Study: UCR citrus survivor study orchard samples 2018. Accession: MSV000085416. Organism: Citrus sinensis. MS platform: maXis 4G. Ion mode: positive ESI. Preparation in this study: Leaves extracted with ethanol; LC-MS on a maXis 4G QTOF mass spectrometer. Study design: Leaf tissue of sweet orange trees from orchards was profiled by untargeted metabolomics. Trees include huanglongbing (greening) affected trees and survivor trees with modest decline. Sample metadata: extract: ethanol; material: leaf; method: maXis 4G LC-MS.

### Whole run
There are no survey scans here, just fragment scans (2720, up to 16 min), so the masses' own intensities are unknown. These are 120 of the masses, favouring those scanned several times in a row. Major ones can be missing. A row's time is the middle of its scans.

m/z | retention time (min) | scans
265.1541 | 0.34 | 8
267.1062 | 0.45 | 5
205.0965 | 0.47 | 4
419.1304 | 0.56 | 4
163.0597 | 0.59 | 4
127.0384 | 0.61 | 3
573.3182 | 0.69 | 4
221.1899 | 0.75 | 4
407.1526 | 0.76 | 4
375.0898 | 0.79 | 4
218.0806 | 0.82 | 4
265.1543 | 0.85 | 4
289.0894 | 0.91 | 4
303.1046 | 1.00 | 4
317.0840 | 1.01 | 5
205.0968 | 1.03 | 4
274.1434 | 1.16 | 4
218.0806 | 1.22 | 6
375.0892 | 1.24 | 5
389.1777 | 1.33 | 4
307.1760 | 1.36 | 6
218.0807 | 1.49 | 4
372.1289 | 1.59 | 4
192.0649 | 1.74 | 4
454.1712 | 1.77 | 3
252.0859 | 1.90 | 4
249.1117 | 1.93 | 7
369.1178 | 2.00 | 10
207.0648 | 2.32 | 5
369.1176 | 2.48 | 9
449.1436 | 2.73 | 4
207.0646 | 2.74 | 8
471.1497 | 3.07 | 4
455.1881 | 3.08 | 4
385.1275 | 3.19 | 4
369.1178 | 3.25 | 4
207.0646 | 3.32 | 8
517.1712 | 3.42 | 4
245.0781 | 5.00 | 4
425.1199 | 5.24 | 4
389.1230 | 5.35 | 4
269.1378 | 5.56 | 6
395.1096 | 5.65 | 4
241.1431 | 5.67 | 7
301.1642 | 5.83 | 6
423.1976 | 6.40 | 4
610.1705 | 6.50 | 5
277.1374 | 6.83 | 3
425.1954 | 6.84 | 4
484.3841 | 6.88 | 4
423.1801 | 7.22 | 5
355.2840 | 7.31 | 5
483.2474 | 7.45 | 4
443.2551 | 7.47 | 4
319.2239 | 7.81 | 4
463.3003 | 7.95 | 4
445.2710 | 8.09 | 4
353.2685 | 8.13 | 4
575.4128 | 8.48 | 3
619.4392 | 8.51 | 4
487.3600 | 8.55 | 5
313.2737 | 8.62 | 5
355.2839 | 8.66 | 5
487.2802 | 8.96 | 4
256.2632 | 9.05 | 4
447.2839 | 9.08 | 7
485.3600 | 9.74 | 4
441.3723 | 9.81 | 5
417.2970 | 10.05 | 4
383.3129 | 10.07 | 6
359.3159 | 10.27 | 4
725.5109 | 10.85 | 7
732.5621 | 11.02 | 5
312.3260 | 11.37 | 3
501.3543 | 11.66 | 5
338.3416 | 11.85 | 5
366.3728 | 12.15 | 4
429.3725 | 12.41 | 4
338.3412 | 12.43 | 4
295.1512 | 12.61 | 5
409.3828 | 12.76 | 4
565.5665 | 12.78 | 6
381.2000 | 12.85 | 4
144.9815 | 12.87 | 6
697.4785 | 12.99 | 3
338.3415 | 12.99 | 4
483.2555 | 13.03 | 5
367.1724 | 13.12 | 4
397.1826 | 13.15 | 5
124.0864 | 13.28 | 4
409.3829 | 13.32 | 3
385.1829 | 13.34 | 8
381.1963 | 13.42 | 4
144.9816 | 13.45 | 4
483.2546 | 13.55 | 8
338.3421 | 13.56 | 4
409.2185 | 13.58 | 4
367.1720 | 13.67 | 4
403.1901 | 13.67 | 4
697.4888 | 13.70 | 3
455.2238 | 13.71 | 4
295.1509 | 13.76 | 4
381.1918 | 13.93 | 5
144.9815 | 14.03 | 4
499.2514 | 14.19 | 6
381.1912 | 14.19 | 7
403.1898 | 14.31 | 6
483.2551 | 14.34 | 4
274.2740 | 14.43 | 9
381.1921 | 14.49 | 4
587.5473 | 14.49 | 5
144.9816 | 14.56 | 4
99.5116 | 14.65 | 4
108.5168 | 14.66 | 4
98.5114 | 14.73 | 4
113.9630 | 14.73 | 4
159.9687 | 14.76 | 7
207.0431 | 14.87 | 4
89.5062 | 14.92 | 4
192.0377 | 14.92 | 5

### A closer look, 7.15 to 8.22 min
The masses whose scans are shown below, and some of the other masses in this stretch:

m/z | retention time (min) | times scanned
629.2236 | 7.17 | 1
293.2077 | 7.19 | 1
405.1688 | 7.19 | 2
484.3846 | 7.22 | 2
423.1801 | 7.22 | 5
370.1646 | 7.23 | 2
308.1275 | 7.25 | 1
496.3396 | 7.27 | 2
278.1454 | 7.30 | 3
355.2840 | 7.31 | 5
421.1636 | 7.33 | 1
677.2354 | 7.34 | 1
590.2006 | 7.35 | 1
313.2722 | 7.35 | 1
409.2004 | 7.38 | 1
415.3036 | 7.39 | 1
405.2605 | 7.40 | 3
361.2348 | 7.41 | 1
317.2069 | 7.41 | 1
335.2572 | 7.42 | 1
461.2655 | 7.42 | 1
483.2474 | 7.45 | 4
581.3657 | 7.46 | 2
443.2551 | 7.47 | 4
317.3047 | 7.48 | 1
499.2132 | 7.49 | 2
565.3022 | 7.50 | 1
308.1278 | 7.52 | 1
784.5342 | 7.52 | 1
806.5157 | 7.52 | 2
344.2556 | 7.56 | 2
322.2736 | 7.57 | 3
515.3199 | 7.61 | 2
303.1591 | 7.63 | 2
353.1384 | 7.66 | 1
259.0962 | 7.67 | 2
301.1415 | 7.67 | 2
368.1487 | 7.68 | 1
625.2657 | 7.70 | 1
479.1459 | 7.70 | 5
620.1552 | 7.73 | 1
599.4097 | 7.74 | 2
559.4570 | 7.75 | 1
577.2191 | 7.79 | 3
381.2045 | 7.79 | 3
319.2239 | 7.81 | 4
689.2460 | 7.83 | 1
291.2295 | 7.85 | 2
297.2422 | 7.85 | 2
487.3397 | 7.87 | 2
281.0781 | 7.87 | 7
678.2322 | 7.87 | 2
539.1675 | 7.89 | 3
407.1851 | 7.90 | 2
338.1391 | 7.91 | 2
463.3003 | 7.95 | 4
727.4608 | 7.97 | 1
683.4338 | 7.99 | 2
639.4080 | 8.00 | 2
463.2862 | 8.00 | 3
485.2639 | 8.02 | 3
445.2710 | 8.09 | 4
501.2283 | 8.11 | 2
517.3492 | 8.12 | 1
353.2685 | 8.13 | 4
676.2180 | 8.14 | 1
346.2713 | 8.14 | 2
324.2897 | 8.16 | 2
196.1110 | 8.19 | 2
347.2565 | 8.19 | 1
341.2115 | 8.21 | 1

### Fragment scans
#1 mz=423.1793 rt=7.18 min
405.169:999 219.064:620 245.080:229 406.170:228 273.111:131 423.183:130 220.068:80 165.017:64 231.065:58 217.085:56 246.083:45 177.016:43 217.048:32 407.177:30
C25H27O6+; most likely C25H26O6 as [M+H]+. No structure assigned. Estimated probability 0.98.
Ranked candidates for C25H26O6 [M+H]+:
C=C(C)C(O)Cc1cc(C2CC(=O)c3c(O)cc4c(c3O2)C=CC(C)(C)O4)ccc1O (in silico) (15%)
not listed (85%)
Annotated peaks:
m/z 165.017 C8H5O4+
m/z 217.085 C13H13O3+
m/z 219.064 C12H11O4+
m/z 231.065 C13H11O4+ (loss of C12H16O2)
m/z 245.080 C14H13O4+ (loss of C11H14O2)
m/z 273.111 C16H17O4+ (loss of C9H10O2)
m/z 405.169 C25H25O5+ (loss of H2O)
m/z 423.183 C25H27O6+ precursor

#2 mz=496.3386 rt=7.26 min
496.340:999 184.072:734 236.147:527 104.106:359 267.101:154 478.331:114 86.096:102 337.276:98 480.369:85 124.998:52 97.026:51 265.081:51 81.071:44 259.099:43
Fragments are those of a lysophosphatidylcholine. Mass fits LPC 16:0, C24H50NO7P, as [M+H]+. Branching and the place of the chain on the backbone are not determined.
Annotated peaks:
m/z 86.096 C5H12N+
m/z 104.106 C5H14NO+
m/z 124.998 C2H6O4P+
m/z 184.072 C5H15NO4P+
m/z 265.081 C10H18O6P+
m/z 496.340 C24H51NO7P+ precursor

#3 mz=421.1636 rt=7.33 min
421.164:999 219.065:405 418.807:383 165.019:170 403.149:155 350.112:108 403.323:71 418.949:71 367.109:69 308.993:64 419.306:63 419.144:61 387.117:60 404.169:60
C25H25O6+; most likely C25H24O6 as [M+H]+. No structure assigned.

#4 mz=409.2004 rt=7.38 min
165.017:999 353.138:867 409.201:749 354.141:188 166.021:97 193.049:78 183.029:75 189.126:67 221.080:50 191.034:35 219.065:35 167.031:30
C25H29O5+; most likely C25H28O5 as [M+H]+. No structure assigned. Estimated probability 0.96.
Ranked candidates for C25H28O5 [M+H]+:
CC(C)=CCc1cc(C2COc3cc(O)c(CC=C(C)C)c(O)c3C2=O)ccc1O (15%)
Euchrenone a16, CC(C)=CCc1c(O)cc(O)c2c1OC(c1ccc3c(c1)CCC(C)(C)O3)CC2=O (7%)
Euchrestaflavanone A, CC(C)=CCc1cc(C2CC(=O)c3c(O)cc(O)c(CC=C(C)C)c3O2)ccc1O (7%)
not listed (71%)
Annotated peaks:
m/z 165.017 C8H5O4+
m/z 183.029 C8H7O5+
m/z 189.126 C13H17O+
m/z 193.049 C10H9O4+
m/z 221.080 C12H13O4+ (loss of C13H16O)
m/z 353.138 C21H21O5+ (loss of C4H8)
m/z 409.201 C25H29O5+ precursor

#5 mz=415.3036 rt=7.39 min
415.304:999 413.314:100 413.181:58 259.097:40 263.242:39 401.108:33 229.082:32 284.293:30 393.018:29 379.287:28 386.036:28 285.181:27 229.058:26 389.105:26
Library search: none. Formula: undetermined.

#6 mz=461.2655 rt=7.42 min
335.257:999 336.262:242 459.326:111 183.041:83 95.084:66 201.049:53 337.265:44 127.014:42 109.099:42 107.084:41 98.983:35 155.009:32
C23H42O7P+; most likely C23H41O7P as [M+H]+. No structure assigned. Estimated probability 0.99. Likely class: Glycerophospholipids.
Ranked candidates for C23H41O7P [M+H]+:
CCC=CCC=CCC=CCCCCCCCC(=O)OCC(O)COP(=O)(O)OCC (44%)
CCC=CCC=CCC=CCCCCCCCC(=O)OC(CO)COP(=O)(O)OCC (in silico) (4%)
not listed (52%)
Annotated peaks:
m/z 95.084 C7H11+
m/z 107.084 C8H11+
m/z 127.014 C2H8O4P+
m/z 183.041 C5H12O5P+
m/z 335.257 C21H35O3+ (loss of C2H7O4P)

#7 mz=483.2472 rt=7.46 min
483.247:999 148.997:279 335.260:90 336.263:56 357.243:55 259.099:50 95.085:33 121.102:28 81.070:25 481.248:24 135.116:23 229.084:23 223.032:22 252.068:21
Appears at about the same time as scan 6, and together they fit one molecule, C23H41O7P, as [M+H]+ there and [M+Na]+ here. Tentatively CCC=CCC=CCC=CCCCCCCCC(=O)OCC(O)COP(=O)(O)OCC or a related isomer (C23H41O7P, [M+Na]+). Estimated probability 0.52.
Ranked candidates for C23H41O7P [M+Na]+:
CCC=CCC=CCC=CCCCCCCCC(=O)OCC(O)COP(=O)(O)OCC (43%)
CCC=CCC=CCC=CCCCCCCCC(=O)OC(CO)COP(=O)(O)OCC (in silico) (3%)
not listed (54%)
Annotated peaks:
m/z 81.070 C6H9+
m/z 95.085 C7H11+
m/z 121.102 C9H13+
m/z 135.116 C10H15+
m/z 148.997 C2H7NaO4P+
m/z 223.032 C5H13NaO6P+
m/z 483.247 C23H41NaO7P+ precursor

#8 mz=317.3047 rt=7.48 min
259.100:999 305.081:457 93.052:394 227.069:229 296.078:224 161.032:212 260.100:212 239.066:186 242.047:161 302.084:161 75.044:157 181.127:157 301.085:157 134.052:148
Best ion formula, uncertain: C19H41O3+. Much of the strong signal is not assigned to this ion.

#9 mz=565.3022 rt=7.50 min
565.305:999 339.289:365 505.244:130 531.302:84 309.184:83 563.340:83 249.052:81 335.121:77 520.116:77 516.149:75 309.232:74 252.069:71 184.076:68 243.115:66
Best ion formula, uncertain: C27H49O10S+. This ion alone may not settle the call.

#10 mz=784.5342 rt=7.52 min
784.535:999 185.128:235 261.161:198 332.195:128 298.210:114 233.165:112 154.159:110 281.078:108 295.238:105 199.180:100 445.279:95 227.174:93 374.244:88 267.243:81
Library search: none. Formula: undetermined. Fragments with one fitting formula: 154.159 C10H20N+.

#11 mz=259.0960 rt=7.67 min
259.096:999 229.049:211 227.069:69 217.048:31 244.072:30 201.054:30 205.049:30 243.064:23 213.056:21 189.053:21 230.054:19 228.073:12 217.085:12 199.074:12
Ion formula C15H15O4+; adduct and structure open. Estimated probability 1.00. Likely class: Coumarins and derivatives.
Annotated peaks:
m/z 189.053 C11H9O3+ (loss of C4H6O)
m/z 199.074 C13H11O2+ (loss of C2H4O2)
m/z 201.054 C12H9O3+ (loss of C3H6O)
m/z 205.049 C11H9O4+ (loss of C4H6)
m/z 217.048 C12H9O4+ (loss of C3H6)
m/z 217.085 C13H13O3+ (loss of C2H2O)
m/z 227.069 C14H11O3+ (loss of CH4O)
m/z 229.049 C13H9O4+ (loss of C2H6)
m/z 243.064 C14H11O4+ (loss of CH4)
m/z 244.072 C14H12O4+•
m/z 259.096 C15H15O4+ precursor

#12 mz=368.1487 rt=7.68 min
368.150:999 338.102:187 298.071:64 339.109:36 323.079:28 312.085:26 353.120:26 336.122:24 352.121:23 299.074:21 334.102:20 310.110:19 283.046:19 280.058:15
C21H22NO5+; most likely C21H21NO5 as [M+H]+. No structure assigned. Estimated probability 0.97. Likely class: Quinolines and derivatives.
Annotated peaks:
m/z 280.058 C16H10NO4+ (loss of C5H12O)
m/z 283.046 C15H9NO5+•
m/z 298.071 C16H12NO5+ (loss of C5H10)
m/z 312.085 C17H14NO5+ (loss of C4H8)
m/z 336.122 C20H18NO4+ (loss of CH4O)
m/z 338.102 C19H16NO5+ (loss of C2H6)
m/z 339.109 C19H17NO5+•
m/z 368.150 C21H22NO5+ precursor

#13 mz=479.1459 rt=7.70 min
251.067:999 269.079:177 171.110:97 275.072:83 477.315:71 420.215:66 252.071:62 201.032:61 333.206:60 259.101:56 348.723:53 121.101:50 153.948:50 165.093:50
Ion formula C28H24NaO6+; adduct and structure open. A better scan would help confirm this. Estimated probability 0.96.
Annotated peaks:
m/z 121.101 C9H13+
m/z 251.067 C14H12NaO3+

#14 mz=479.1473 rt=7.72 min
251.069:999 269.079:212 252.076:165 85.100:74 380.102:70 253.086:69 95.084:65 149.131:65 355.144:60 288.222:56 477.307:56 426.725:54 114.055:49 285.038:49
Best ion formula, uncertain: C28H24NaO6+. A better scan would help confirm this. Estimated probability 0.84.
Annotated peaks:
m/z 85.100 C6H13+
m/z 95.084 C7H11+
m/z 253.086 C16H13O3+
m/z 269.079 C16H13O4+
m/z 285.038 C15H9O6+ (loss of C13H15Na)

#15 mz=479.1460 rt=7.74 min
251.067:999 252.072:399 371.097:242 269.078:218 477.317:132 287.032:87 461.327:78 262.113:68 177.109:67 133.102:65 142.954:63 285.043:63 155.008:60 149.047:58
Best ion formula, uncertain: C28H24NaO6+. A better scan would help confirm this. Estimated probability 0.66.
Annotated peaks:
m/z 251.067 C14H12NaO3+

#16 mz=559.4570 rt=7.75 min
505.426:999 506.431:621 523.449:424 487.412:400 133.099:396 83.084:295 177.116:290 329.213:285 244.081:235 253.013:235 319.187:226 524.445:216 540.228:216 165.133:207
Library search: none. Formula: undetermined. Mass differences fit 3 H2O to 505.426. Fragments with one fitting formula: 83.084 C6H11+.

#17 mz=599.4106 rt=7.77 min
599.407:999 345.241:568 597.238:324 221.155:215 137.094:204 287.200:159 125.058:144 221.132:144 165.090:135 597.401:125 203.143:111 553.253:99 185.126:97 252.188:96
Best ion formula, uncertain: C40H55O4+. A better scan would help confirm this.

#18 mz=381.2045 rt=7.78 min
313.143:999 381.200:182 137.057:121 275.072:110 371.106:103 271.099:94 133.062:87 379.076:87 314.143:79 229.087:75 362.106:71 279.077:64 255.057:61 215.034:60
Best ion formula, uncertain: C22H30NaO4+. A better scan would help confirm this.

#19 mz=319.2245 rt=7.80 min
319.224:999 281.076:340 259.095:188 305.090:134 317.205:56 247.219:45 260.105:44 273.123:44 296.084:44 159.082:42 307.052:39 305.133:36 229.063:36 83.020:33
Ion formula C18H32NaO3+; adduct and structure open. This ion alone may not settle the call.

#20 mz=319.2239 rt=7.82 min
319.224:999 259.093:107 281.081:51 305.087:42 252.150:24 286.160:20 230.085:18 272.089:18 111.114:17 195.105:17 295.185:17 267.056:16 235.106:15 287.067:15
Ion formula C18H32NaO3+; adduct and structure open. This ion alone may not settle the call.

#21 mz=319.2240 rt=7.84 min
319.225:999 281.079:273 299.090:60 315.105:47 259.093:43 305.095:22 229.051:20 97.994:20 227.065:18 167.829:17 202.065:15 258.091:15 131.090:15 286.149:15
Ion formula C18H32NaO3+; adduct and structure open. This ion alone may not settle the call.

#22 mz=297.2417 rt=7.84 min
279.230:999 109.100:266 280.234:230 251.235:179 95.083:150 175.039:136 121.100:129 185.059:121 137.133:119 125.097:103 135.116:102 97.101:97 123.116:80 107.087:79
Ion formula C18H33O3+; adduct and structure open. Estimated probability 1.00.
Annotated peaks:
m/z 97.101 C7H13+
m/z 109.100 C8H13+ (loss of C10H20O3)
m/z 121.100 C9H13+ (loss of C9H20O3)
m/z 123.116 C9H15+ (loss of C9H18O3)
m/z 135.116 C10H15+ (loss of C8H18O3)
m/z 137.133 C10H17+ (loss of C8H16O3)
m/z 251.235 C17H31O+ (loss of CH2O2)
m/z 279.230 C18H31O2+ (loss of H2O)

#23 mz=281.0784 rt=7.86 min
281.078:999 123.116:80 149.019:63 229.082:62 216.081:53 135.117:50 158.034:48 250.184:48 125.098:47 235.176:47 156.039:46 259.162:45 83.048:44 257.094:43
Best ion formula, uncertain: C15H14NaO4+.

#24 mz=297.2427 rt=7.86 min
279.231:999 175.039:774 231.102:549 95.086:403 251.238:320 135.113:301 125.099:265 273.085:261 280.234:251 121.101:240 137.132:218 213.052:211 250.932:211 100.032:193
Ion formula C18H33O3+; adduct and structure open. Much of the strong signal is not assigned to this ion.

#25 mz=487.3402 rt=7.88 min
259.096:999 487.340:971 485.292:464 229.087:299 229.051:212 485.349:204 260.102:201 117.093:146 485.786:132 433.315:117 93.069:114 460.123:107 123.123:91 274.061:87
Best ion formula, uncertain: C30H47O5+.

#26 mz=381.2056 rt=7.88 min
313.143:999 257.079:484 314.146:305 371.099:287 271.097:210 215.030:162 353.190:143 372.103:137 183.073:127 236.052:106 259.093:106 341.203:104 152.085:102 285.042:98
Best ion formula, uncertain: C24H29O4+. Estimated probability 0.60.
Annotated peaks:
m/z 257.079 C15H13O4+ (loss of C9H16)
m/z 271.097 C16H15O4+ (loss of C8H14)
m/z 313.143 C19H21O4+ (loss of C5H8)

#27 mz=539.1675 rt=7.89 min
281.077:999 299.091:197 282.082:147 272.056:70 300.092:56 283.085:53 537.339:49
Ion formula C30H28NaO8+; adduct and structure open. A better scan would help confirm this. Estimated probability 0.97.
Annotated peaks:
m/z 281.077 C15H14NaO4+
m/z 299.091 C17H15O5+

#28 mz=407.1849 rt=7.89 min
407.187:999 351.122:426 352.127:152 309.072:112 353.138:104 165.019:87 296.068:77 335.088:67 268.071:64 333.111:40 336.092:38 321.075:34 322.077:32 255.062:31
C25H27O5+; most likely C25H26O5 as [M+H]+. No structure assigned. Estimated probability 0.92.
Annotated peaks:
m/z 165.019 C8H5O4+
m/z 255.062 C15H11O4+ (loss of C10H16O)
m/z 268.071 C16H12O4+•
m/z 296.068 C17H12O5+•
m/z 309.072 C18H13O5+ (loss of C7H14)
m/z 321.075 C19H13O5+ (loss of C6H14)
m/z 333.111 C21H17O4+ (loss of C4H10O)
m/z 335.088 C20H15O5+ (loss of C5H12)
m/z 351.122 C21H19O5+ (loss of C4H8)
m/z 353.138 C21H21O5+ (loss of C4H6)
m/z 407.187 C25H27O5+ precursor

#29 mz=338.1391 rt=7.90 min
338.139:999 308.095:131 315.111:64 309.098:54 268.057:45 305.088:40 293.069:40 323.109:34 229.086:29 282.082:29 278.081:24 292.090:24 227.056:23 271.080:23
Ion formula C20H20NO4+; adduct and structure open.

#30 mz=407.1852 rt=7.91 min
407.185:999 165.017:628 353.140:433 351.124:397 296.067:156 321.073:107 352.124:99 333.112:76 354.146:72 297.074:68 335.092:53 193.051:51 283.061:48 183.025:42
Best ion formula, uncertain: C25H27O5+. A better scan would help confirm this. Estimated probability 0.81.
Annotated peaks:
m/z 165.017 C8H5O4+
m/z 296.067 C17H12O5+•
m/z 297.074 C17H13O5+ (loss of C8H14)
m/z 321.073 C19H13O5+ (loss of C6H14)
m/z 333.112 C21H17O4+ (loss of C4H10O)
m/z 335.092 C20H15O5+ (loss of C5H12)
m/z 354.146 C21H22O5+•
m/z 407.185 C25H27O5+ precursor

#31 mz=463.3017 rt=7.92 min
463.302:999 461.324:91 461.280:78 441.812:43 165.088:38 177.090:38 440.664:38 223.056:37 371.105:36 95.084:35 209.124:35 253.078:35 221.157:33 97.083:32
Best ion formula, uncertain: C25H44NaO6+. A better scan would help confirm this.

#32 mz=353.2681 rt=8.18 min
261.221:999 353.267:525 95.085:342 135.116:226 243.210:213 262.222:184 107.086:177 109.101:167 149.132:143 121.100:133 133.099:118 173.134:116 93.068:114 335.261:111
C21H37O4+; most likely C21H36O4 as [M+H]+. No structure assigned. Estimated probability 0.99. Likely class: Fatty Acyls.
Annotated peaks:
m/z 93.068 C7H9+
m/z 95.085 C7H11+
m/z 107.086 C8H11+
m/z 109.101 C8H13+
m/z 121.100 C9H13+
m/z 135.116 C10H15+
m/z 149.132 C11H17+
m/z 243.210 C18H27+
m/z 261.221 C18H29O+ (loss of C3H8O3)
m/z 353.267 C21H37O4+ precursor

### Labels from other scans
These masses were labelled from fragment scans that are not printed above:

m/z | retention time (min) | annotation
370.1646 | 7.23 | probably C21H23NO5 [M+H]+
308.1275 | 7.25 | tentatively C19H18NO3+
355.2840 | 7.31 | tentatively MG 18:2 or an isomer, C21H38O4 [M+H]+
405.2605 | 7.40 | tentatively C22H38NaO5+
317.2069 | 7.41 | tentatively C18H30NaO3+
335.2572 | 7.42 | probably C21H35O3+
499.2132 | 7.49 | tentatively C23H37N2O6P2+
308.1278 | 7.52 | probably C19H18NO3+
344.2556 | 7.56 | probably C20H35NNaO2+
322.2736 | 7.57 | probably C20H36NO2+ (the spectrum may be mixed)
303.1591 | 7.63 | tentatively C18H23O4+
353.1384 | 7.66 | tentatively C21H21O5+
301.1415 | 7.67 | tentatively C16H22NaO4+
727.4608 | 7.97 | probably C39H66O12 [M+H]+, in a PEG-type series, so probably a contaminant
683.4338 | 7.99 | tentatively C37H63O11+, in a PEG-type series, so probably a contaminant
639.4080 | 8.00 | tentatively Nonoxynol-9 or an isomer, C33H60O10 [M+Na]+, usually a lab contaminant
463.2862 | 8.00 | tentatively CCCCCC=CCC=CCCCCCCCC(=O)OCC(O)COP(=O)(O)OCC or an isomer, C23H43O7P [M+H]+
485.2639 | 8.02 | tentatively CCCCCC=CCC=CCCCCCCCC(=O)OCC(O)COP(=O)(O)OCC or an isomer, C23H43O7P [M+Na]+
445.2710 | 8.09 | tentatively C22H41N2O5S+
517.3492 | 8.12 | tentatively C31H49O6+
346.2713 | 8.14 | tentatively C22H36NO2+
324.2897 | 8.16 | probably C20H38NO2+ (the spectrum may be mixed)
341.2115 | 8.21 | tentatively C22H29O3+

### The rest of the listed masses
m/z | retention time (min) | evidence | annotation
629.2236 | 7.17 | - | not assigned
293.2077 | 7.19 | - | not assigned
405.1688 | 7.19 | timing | probably [M+H-H2O]+ of the molecule that gives 423.1801 (C25H26O6)
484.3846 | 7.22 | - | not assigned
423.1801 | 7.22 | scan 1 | probably C25H26O6 [M+H]+
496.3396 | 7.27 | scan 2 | LPC 16:0, C24H50NO7P [M+H]+
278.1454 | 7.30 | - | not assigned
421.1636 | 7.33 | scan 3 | probably C25H24O6 [M+H]+
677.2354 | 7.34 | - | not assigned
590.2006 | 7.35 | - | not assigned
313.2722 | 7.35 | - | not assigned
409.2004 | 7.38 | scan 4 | probably C25H28O5 [M+H]+
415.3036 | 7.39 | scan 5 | not assigned
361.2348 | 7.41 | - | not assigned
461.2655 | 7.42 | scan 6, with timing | probably [M+H]+ of the molecule that gives 483.2474 (tentatively CCC=CCC=CCC=CCCCCCCCC(=O)OCC(O)COP(=O)(O)OCC or an isomer)
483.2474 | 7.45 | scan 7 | tentatively CCC=CCC=CCC=CCCCCCCCC(=O)OCC(O)COP(=O)(O)OCC or an isomer, C23H41O7P [M+Na]+
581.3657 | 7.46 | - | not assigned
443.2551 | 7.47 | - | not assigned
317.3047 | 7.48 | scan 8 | tentatively C19H41O3+ (the spectrum may be mixed)
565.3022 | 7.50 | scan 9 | tentatively C27H49O10S+
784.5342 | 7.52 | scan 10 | not assigned
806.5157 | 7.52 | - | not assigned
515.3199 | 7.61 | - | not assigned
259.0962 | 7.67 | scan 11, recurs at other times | C15H15O4+ (perhaps background, or a peak's tail)
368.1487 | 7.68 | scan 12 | probably C21H21NO5 [M+H]+
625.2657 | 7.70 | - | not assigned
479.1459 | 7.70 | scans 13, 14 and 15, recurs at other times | probably C28H24NaO6+ (perhaps background, or a peak's tail)
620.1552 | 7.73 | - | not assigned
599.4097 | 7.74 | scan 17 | tentatively C40H55O4+
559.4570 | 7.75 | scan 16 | not assigned
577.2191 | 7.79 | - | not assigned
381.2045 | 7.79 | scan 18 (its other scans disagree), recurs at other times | tentatively C22H30NaO4+ (perhaps background, or a peak's tail)
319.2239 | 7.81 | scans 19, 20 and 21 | probably C18H32NaO3+
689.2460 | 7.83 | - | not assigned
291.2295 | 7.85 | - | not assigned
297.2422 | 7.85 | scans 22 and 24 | C18H33O3+
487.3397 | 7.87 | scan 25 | tentatively C30H47O5+
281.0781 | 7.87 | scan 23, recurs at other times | tentatively C15H14NaO4+ (perhaps background, or a peak's tail)
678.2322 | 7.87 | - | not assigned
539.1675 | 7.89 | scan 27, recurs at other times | probably C30H28NaO8+ (perhaps background, or a peak's tail)
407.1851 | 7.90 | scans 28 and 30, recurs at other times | probably C25H26O5 [M+H]+ (perhaps background, or a peak's tail)
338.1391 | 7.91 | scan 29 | probably C20H20NO4+
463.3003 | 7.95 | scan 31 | tentatively C25H44NaO6+, in a PEG-type series, so probably a contaminant
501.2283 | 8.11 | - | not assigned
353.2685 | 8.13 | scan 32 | probably C21H36O4 [M+H]+
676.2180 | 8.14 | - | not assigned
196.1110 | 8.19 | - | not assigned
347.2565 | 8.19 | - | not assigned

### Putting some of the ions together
- At 7.22 min, 2 masses probably come from one molecule, C25H26O6: 423.1801 [M+H]+ and 405.1688 [M+H-H2O]+.
- At 7.45 min, 2 masses probably come from one molecule, tentatively CCC=CCC=CCC=CCCCCCCCC(=O)OCC(O)COP(=O)(O)OCC or an isomer (C23H41O7P): 483.2474 [M+Na]+ and 461.2655 [M+H]+.